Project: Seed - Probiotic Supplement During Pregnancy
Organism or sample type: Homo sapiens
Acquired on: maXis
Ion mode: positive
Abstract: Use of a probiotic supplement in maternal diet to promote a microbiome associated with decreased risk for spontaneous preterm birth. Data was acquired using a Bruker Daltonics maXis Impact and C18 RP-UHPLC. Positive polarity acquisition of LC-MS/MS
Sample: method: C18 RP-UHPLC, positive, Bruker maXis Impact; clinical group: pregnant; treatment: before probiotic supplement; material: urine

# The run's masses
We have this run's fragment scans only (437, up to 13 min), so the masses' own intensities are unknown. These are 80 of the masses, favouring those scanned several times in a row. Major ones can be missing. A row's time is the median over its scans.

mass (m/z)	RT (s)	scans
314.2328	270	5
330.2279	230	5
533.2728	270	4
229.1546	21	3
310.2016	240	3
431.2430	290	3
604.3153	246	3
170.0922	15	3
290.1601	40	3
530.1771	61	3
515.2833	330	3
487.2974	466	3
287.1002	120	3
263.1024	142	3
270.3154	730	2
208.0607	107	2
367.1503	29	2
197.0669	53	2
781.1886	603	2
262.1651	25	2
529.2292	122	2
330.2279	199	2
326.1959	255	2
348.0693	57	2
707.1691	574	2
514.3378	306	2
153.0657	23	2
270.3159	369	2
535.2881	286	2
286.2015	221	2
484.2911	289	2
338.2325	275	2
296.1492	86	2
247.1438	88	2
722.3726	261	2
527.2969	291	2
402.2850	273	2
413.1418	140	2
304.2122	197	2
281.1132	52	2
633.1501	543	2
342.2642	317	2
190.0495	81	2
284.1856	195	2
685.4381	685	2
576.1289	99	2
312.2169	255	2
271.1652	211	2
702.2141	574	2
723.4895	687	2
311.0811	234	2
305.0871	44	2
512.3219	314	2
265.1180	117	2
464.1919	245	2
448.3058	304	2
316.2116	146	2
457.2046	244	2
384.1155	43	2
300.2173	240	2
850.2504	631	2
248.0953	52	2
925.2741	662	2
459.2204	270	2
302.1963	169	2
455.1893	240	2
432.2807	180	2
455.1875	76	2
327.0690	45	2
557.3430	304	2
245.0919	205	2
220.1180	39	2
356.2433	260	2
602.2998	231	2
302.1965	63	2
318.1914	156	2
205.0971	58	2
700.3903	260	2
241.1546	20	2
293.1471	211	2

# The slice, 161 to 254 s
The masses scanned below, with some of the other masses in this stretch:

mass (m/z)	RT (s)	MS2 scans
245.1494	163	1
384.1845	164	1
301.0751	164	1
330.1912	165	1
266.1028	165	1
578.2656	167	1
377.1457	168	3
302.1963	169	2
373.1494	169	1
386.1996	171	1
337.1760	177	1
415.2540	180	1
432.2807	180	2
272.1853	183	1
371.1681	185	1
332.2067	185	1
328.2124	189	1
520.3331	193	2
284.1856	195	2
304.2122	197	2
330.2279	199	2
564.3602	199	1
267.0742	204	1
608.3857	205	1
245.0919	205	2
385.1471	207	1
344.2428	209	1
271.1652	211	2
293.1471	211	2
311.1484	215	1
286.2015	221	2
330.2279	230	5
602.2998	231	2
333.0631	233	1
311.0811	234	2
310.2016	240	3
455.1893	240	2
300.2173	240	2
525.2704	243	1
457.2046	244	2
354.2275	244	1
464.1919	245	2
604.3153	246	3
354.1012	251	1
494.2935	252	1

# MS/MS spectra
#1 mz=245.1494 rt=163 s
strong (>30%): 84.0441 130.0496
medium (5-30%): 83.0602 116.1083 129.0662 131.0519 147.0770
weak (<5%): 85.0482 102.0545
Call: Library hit: CCCCCC(=O)NC(CCC(N)=O)C(=O)O; C11H20N2O4; [M+H]+.
Fragment ions: m/z 147.0770 C5H11N2O3+ from *NC(CCC(N)=O)C(=O)O; m/z 130.0496 C5H8NO3+ from *C(CCC(N)=O)C(=O)O; m/z 129.0662 C5H9N2O2+; m/z 102.0545 C4H8NO2+; m/z 84.0441 C4H6NO+; m/z 83.0602 C4H7N2+

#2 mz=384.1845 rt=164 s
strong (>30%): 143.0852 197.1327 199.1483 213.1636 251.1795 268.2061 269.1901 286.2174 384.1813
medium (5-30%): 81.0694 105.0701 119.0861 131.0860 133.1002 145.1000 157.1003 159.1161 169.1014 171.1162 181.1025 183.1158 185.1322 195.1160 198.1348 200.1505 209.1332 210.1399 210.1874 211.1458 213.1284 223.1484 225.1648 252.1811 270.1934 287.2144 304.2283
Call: Composition C19H30NO5S+; not identified further.
Fragment ions: m/z 384.1813 precursor; m/z 223.1484 C17H19+; m/z 213.1636 C16H21+; m/z 199.1483 C15H19+; m/z 197.1327 C15H17+; m/z 195.1160 C15H15+; m/z 185.1322 C14H17+; m/z 183.1158 C14H15+; m/z 171.1162 C13H15+; m/z 169.1014 C13H13+; m/z 159.1161 C12H15+; m/z 157.1003 C12H13+; m/z 145.1000 C11H13+; m/z 143.0852 C11H11+; m/z 133.1002 C10H13+; m/z 131.0860 C10H11+; m/z 119.0861 C9H11+; m/z 105.0701 C8H9+; m/z 81.0694 C6H9+

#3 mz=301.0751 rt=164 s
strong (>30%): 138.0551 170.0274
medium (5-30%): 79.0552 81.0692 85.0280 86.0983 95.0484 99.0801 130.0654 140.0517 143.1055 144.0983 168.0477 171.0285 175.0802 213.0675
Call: Formula candidates: C14H13N4O2S+, score 0.75. The first would be C14H12N4O2S as [M+H]+. Under C14H13N4O2S+: assigned product ions: 170.0274 C7H8NO2S+, 168.0477 C8H10NOS+, 138.0551 C7H8NO2+, 130.0654 C9H8N+, 95.0484 C6H7O+, 85.0280 C4H5O2+, 81.0692 C6H9+. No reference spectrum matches.

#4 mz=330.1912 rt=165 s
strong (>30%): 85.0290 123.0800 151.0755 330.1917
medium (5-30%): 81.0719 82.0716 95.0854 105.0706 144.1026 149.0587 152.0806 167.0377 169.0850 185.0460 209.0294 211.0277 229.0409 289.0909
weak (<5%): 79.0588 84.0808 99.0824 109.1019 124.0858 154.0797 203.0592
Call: Fragments are those of a acylcarnitine. Mass fits CAR 9:2;O2, C16H27NO6, as [M+H]+. Only the carbons, unsaturation and extra oxygens of the chain are known.
Fragment ions: m/z 330.1917 precursor; m/z 169.0850 C9H13O3+; m/z 151.0755 C9H11O2+; m/z 149.0587 C9H9O2+; m/z 144.1026 C7H14NO2+; m/z 123.0800 C8H11O+; m/z 109.1019 C8H13+; m/z 105.0706 C8H9+; m/z 95.0854 C7H11+; m/z 85.0290 C4H5O2+; m/z 84.0808 C5H10N+

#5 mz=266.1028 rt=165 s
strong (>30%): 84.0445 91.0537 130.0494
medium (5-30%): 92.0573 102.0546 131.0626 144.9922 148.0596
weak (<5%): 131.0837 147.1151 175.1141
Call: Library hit: N-Phenylacetylglutamic acid; C13H15NO5; [M+H]+; O=C(O)CCC(NC(=O)Cc1ccccc1)C(=O)O.
Fragment ions: m/z 148.0596 C5H10NO4+ from *NC(CCC(=O)O)C(=O)O; m/z 130.0494 C5H8NO3+; m/z 102.0546 C4H8NO2+; m/z 91.0537 C7H7+ benzyl/tropylium; m/z 84.0445 C4H6NO+

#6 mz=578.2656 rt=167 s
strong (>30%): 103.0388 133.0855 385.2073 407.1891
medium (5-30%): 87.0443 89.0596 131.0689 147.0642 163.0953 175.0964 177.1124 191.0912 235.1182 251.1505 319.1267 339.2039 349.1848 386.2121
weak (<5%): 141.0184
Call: C22H44NO16+; most likely C22H40O16 as [M+NH4]+. No structure assigned.
Fragment ions: m/z 385.2073 C16H33O10+; m/z 349.1848 C16H29O8+; m/z 235.1182 C10H19O6+; m/z 191.0912 C8H15O5+; m/z 177.1124 C8H17O4+; m/z 175.0964 C8H15O4+; m/z 163.0953 C7H15O4+; m/z 147.0642 C6H11O4+; m/z 141.0184 C6H5O4+; m/z 133.0855 C6H13O3+; m/z 103.0388 C4H7O3+; m/z 89.0596 C4H9O2+; m/z 87.0443 C4H7O2+

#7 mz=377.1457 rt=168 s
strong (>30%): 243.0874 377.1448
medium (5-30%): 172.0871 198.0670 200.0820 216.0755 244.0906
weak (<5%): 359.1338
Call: Neutral formula C17H20N4O6 ([M+H]+); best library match Riboflavin, SMILES Cc1cc2nc3c(=O)[nH]c(=O)nc-3n(CC(O)C(O)C(O)CO)c2cc1C. Isomers are not excluded.
Fragment ions: m/z 377.1448 precursor; m/z 359.1338 C17H19N4O5+ loss of H2O; m/z 243.0874 C12H11N4O2+ from *n1c2nc(=O)[nH]c(=O)c-2nc2cc(C)c(C)cc21; m/z 200.0820 C11H10N3O+; m/z 172.0871 C10H10N3+

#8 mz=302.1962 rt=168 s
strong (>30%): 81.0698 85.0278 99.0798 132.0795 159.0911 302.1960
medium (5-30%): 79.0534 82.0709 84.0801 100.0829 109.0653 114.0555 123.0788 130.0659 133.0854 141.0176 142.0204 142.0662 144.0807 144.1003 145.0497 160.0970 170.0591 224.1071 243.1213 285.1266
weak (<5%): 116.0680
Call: CAR 8:1;O, C15H27NO5, [M+H]+; acylcarnitine by its class-specific fragments.
Fragment ions: m/z 302.1960 precursor; m/z 243.1213 C12H19O5+ loss of C3H9N; m/z 145.0497 C6H9O4+; m/z 144.0807 C10H10N+; m/z 141.0176 C6H5O4+; m/z 132.0795 C9H10N+; m/z 114.0555 C5H8NO2+; m/z 109.0653 C7H9O+; m/z 99.0798 C6H11O+; m/z 85.0278 C4H5O2+; m/z 84.0801 C5H10N+; m/z 81.0698 C6H9+; m/z 79.0534 C6H7+

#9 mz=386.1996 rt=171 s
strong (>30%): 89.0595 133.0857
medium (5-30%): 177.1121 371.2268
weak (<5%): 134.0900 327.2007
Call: Tentative composition C19H32NO5S+.

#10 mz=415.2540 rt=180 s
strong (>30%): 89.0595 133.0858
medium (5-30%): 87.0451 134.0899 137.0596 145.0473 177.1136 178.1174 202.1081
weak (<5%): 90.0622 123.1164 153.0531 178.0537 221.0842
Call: [M+H]+ of C18H38O10, probably Nonaethylene glycol, OCCOCCOCCOCCOCCOCCOCCOCCOCCO. Likely class: Organooxygen compounds. This scan alone may not settle the call.
Possible structures for C18H38O10 [M+H]+ (probability): Nonaethylene glycol, OCCOCCOCCOCCOCCOCCOCCOCCOCCO: 71%; other: 29%
Fragment ions: m/z 137.0596 C8H9O2+; m/z 133.0858 C6H13O3+ from *CCOCCOCCO; m/z 123.1164 C9H15+; m/z 89.0595 C4H9O2+ from *CCOCCO

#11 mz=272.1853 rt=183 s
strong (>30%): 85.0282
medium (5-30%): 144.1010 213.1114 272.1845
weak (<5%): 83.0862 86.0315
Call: Fragments are those of a acylcarnitine. Mass fits CAR 7:1, C14H25NO4, as [M+H]+.
Fragment ions: m/z 272.1845 precursor; m/z 213.1114 C11H17O4+ loss of C3H9N; m/z 144.1010 C7H14NO2+; m/z 85.0282 C4H5O2+; m/z 83.0862 C6H11+

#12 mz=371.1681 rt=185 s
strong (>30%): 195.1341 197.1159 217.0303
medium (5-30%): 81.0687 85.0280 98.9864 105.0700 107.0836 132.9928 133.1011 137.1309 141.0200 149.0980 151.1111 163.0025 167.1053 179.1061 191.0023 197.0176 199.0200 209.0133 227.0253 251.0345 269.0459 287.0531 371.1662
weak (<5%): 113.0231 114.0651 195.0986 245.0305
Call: Tentative composition C16H28NaO8+.
Fragment ions: m/z 371.1662 precursor; m/z 217.0303 C6H10NaO7+; m/z 199.0200 C6H8NaO6+; m/z 197.1159 C11H17O3+; m/z 195.1341 C10H20NaO2+; m/z 195.0986 C9H16NaO3+; m/z 179.1061 C11H15O2+; m/z 167.1053 C10H15O2+; m/z 151.1111 C10H15O+; m/z 133.1011 C10H13+; m/z 113.0231 C5H5O3+; m/z 105.0700 C8H9+; m/z 85.0280 C4H5O2+

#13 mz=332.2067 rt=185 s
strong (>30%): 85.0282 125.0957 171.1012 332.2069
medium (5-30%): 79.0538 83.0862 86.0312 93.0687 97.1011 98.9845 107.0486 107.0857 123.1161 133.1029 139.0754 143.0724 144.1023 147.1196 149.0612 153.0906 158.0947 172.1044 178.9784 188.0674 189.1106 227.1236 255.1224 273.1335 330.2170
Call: Fragments are those of a acylcarnitine. Mass fits CAR 9:1;O2, C16H29NO6, as [M+H]+.
Fragment ions: m/z 332.2069 precursor; m/z 273.1335 C13H21O6+ loss of C3H9N; m/z 255.1224 C13H19O5+; m/z 171.1012 C9H15O3+; m/z 153.0906 C9H13O2+; m/z 144.1023 C7H14NO2+; m/z 139.0754 C8H11O2+; m/z 125.0957 C8H13O+; m/z 123.1161 C9H15+; m/z 107.0857 C8H11+; m/z 107.0486 C7H7O+; m/z 97.1011 C7H13+; m/z 93.0687 C7H9+; m/z 85.0282 C4H5O2+; m/z 83.0862 C6H11+; m/z 79.0538 C6H7+

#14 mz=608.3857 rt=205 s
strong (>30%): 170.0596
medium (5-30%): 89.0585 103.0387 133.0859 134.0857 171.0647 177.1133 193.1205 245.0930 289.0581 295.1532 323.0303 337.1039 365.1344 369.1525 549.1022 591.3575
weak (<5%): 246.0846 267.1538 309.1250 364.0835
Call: Composition C26H58NO14+; not identified further. This scan alone may not settle the call.
Fragment ions: m/z 591.3575 C26H55O14+ loss of NH3; m/z 295.1532 C16H23O5+; m/z 170.0596 C11H8NO+; m/z 133.0859 C6H13O3+; m/z 103.0387 C4H7O3+

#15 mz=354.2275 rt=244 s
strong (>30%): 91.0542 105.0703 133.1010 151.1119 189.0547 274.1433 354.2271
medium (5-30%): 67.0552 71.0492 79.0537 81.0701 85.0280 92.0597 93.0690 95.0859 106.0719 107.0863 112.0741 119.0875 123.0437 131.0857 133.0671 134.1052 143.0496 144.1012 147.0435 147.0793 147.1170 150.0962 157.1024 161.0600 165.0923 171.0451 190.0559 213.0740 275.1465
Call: C19H32NO5+; most likely C19H31NO5 as [M+H]+. No structure assigned.
Possible structures for C19H31NO5 [M+H]+ (probability): CCC=CCC1C(=O)CCC1CC(=O)OC(CC(=O)[O-])C[N+](C)(C)C (in silico): 19%; other: 81%
Fragment ions: m/z 354.2271 precursor; m/z 274.1433 C16H20NO3+; m/z 189.0547 C11H9O3+; m/z 161.0600 C10H9O2+; m/z 151.1119 C10H15O+; m/z 147.1170 C11H15+; m/z 147.0793 C10H11O+; m/z 147.0435 C9H7O2+; m/z 144.1012 C7H14NO2+; m/z 143.0496 C10H7O+; m/z 133.1010 C10H13+; m/z 131.0857 C10H11+; m/z 123.0437 C7H7O2+; m/z 105.0703 C8H9+; m/z 95.0859 C7H11+; m/z 93.0690 C7H9+; m/z 91.0542 C7H7+; m/z 85.0280 C4H5O2+; m/z 81.0701 C6H9+; m/z 79.0537 C6H7+; m/z 71.0492 C4H7O+

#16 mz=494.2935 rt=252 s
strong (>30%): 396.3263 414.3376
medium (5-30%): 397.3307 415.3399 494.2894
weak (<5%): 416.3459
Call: C27H44NO5S+; most likely C27H43NO5S as [M+H]+. No structure assigned.
Fragment ions: m/z 494.2894 precursor; m/z 414.3376 C27H44NO2+ loss of SO3; m/z 396.3263 C27H42NO+ loss of H2O4S

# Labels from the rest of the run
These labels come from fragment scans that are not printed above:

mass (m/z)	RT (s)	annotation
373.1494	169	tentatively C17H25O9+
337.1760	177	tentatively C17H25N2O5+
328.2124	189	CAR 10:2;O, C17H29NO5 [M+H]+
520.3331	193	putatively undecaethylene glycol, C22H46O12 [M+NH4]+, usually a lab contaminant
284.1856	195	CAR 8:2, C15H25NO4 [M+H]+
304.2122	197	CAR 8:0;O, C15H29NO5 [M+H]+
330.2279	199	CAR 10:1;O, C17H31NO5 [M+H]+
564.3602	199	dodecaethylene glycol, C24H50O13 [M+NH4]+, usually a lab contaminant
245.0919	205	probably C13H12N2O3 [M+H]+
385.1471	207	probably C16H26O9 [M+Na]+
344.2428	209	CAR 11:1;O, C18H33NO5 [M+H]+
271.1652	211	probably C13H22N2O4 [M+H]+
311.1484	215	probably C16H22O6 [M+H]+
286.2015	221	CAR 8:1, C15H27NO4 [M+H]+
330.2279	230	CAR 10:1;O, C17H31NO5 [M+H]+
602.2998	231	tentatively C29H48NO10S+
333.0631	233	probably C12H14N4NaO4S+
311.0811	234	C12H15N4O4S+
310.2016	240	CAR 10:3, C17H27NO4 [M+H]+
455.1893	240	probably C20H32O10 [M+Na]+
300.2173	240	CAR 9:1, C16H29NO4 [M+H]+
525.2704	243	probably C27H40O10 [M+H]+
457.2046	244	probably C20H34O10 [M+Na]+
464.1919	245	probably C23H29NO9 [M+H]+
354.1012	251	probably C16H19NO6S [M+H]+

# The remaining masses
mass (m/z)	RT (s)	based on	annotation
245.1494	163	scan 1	putatively CCCCCC(=O)NC(CCC(N)=O)C(=O)O, C11H20N2O4 [M+H]+
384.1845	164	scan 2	C19H30NO5S+
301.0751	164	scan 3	not assigned
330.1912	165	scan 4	CAR 9:2;O2, C16H27NO6 [M+H]+
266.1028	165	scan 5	putatively N-Phenylacetylglutamic acid, C13H15NO5 [M+H]+
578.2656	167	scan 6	probably C22H40O16 [M+NH4]+
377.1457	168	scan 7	putatively Riboflavin, C17H20N4O6 [M+H]+
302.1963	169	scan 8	CAR 8:1;O, C15H27NO5 [M+H]+
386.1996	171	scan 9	tentatively C19H32NO5S+
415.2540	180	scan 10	likely Nonaethylene glycol, C18H38O10 [M+H]+, usually a lab contaminant
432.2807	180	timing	probably [M+NH4]+ of the molecule that gives 415.2540 (likely Nonaethylene glycol), usually a lab contaminant
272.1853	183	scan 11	CAR 7:1, C14H25NO4 [M+H]+
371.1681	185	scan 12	tentatively C16H28NaO8+
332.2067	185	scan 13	CAR 9:1;O2, C16H29NO6 [M+H]+
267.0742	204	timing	probably [M+Na]+ of the molecule that gives 245.0919 (C13H12N2O3)
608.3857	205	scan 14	probably C26H58NO14+
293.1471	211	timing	probably [M+Na]+ of the molecule that gives 271.1652 (C13H22N2O4)
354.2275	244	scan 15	probably C19H31NO5 [M+H]+
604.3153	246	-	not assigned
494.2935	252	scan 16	probably C27H43NO5S [M+H]+

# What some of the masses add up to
- At 180 s, 2 masses probably come from one molecule, likely Nonaethylene glycol (C18H38O10), usually a lab contaminant: 415.2540 [M+H]+ and 432.2807 [M+NH4]+.
- At 205 s, 2 masses probably come from one molecule, C13H12N2O3: 245.0919 [M+H]+ and 267.0742 [M+Na]+.
- At 211 s, 2 masses probably come from one molecule, C13H22N2O4: 271.1652 [M+H]+ and 293.1471 [M+Na]+.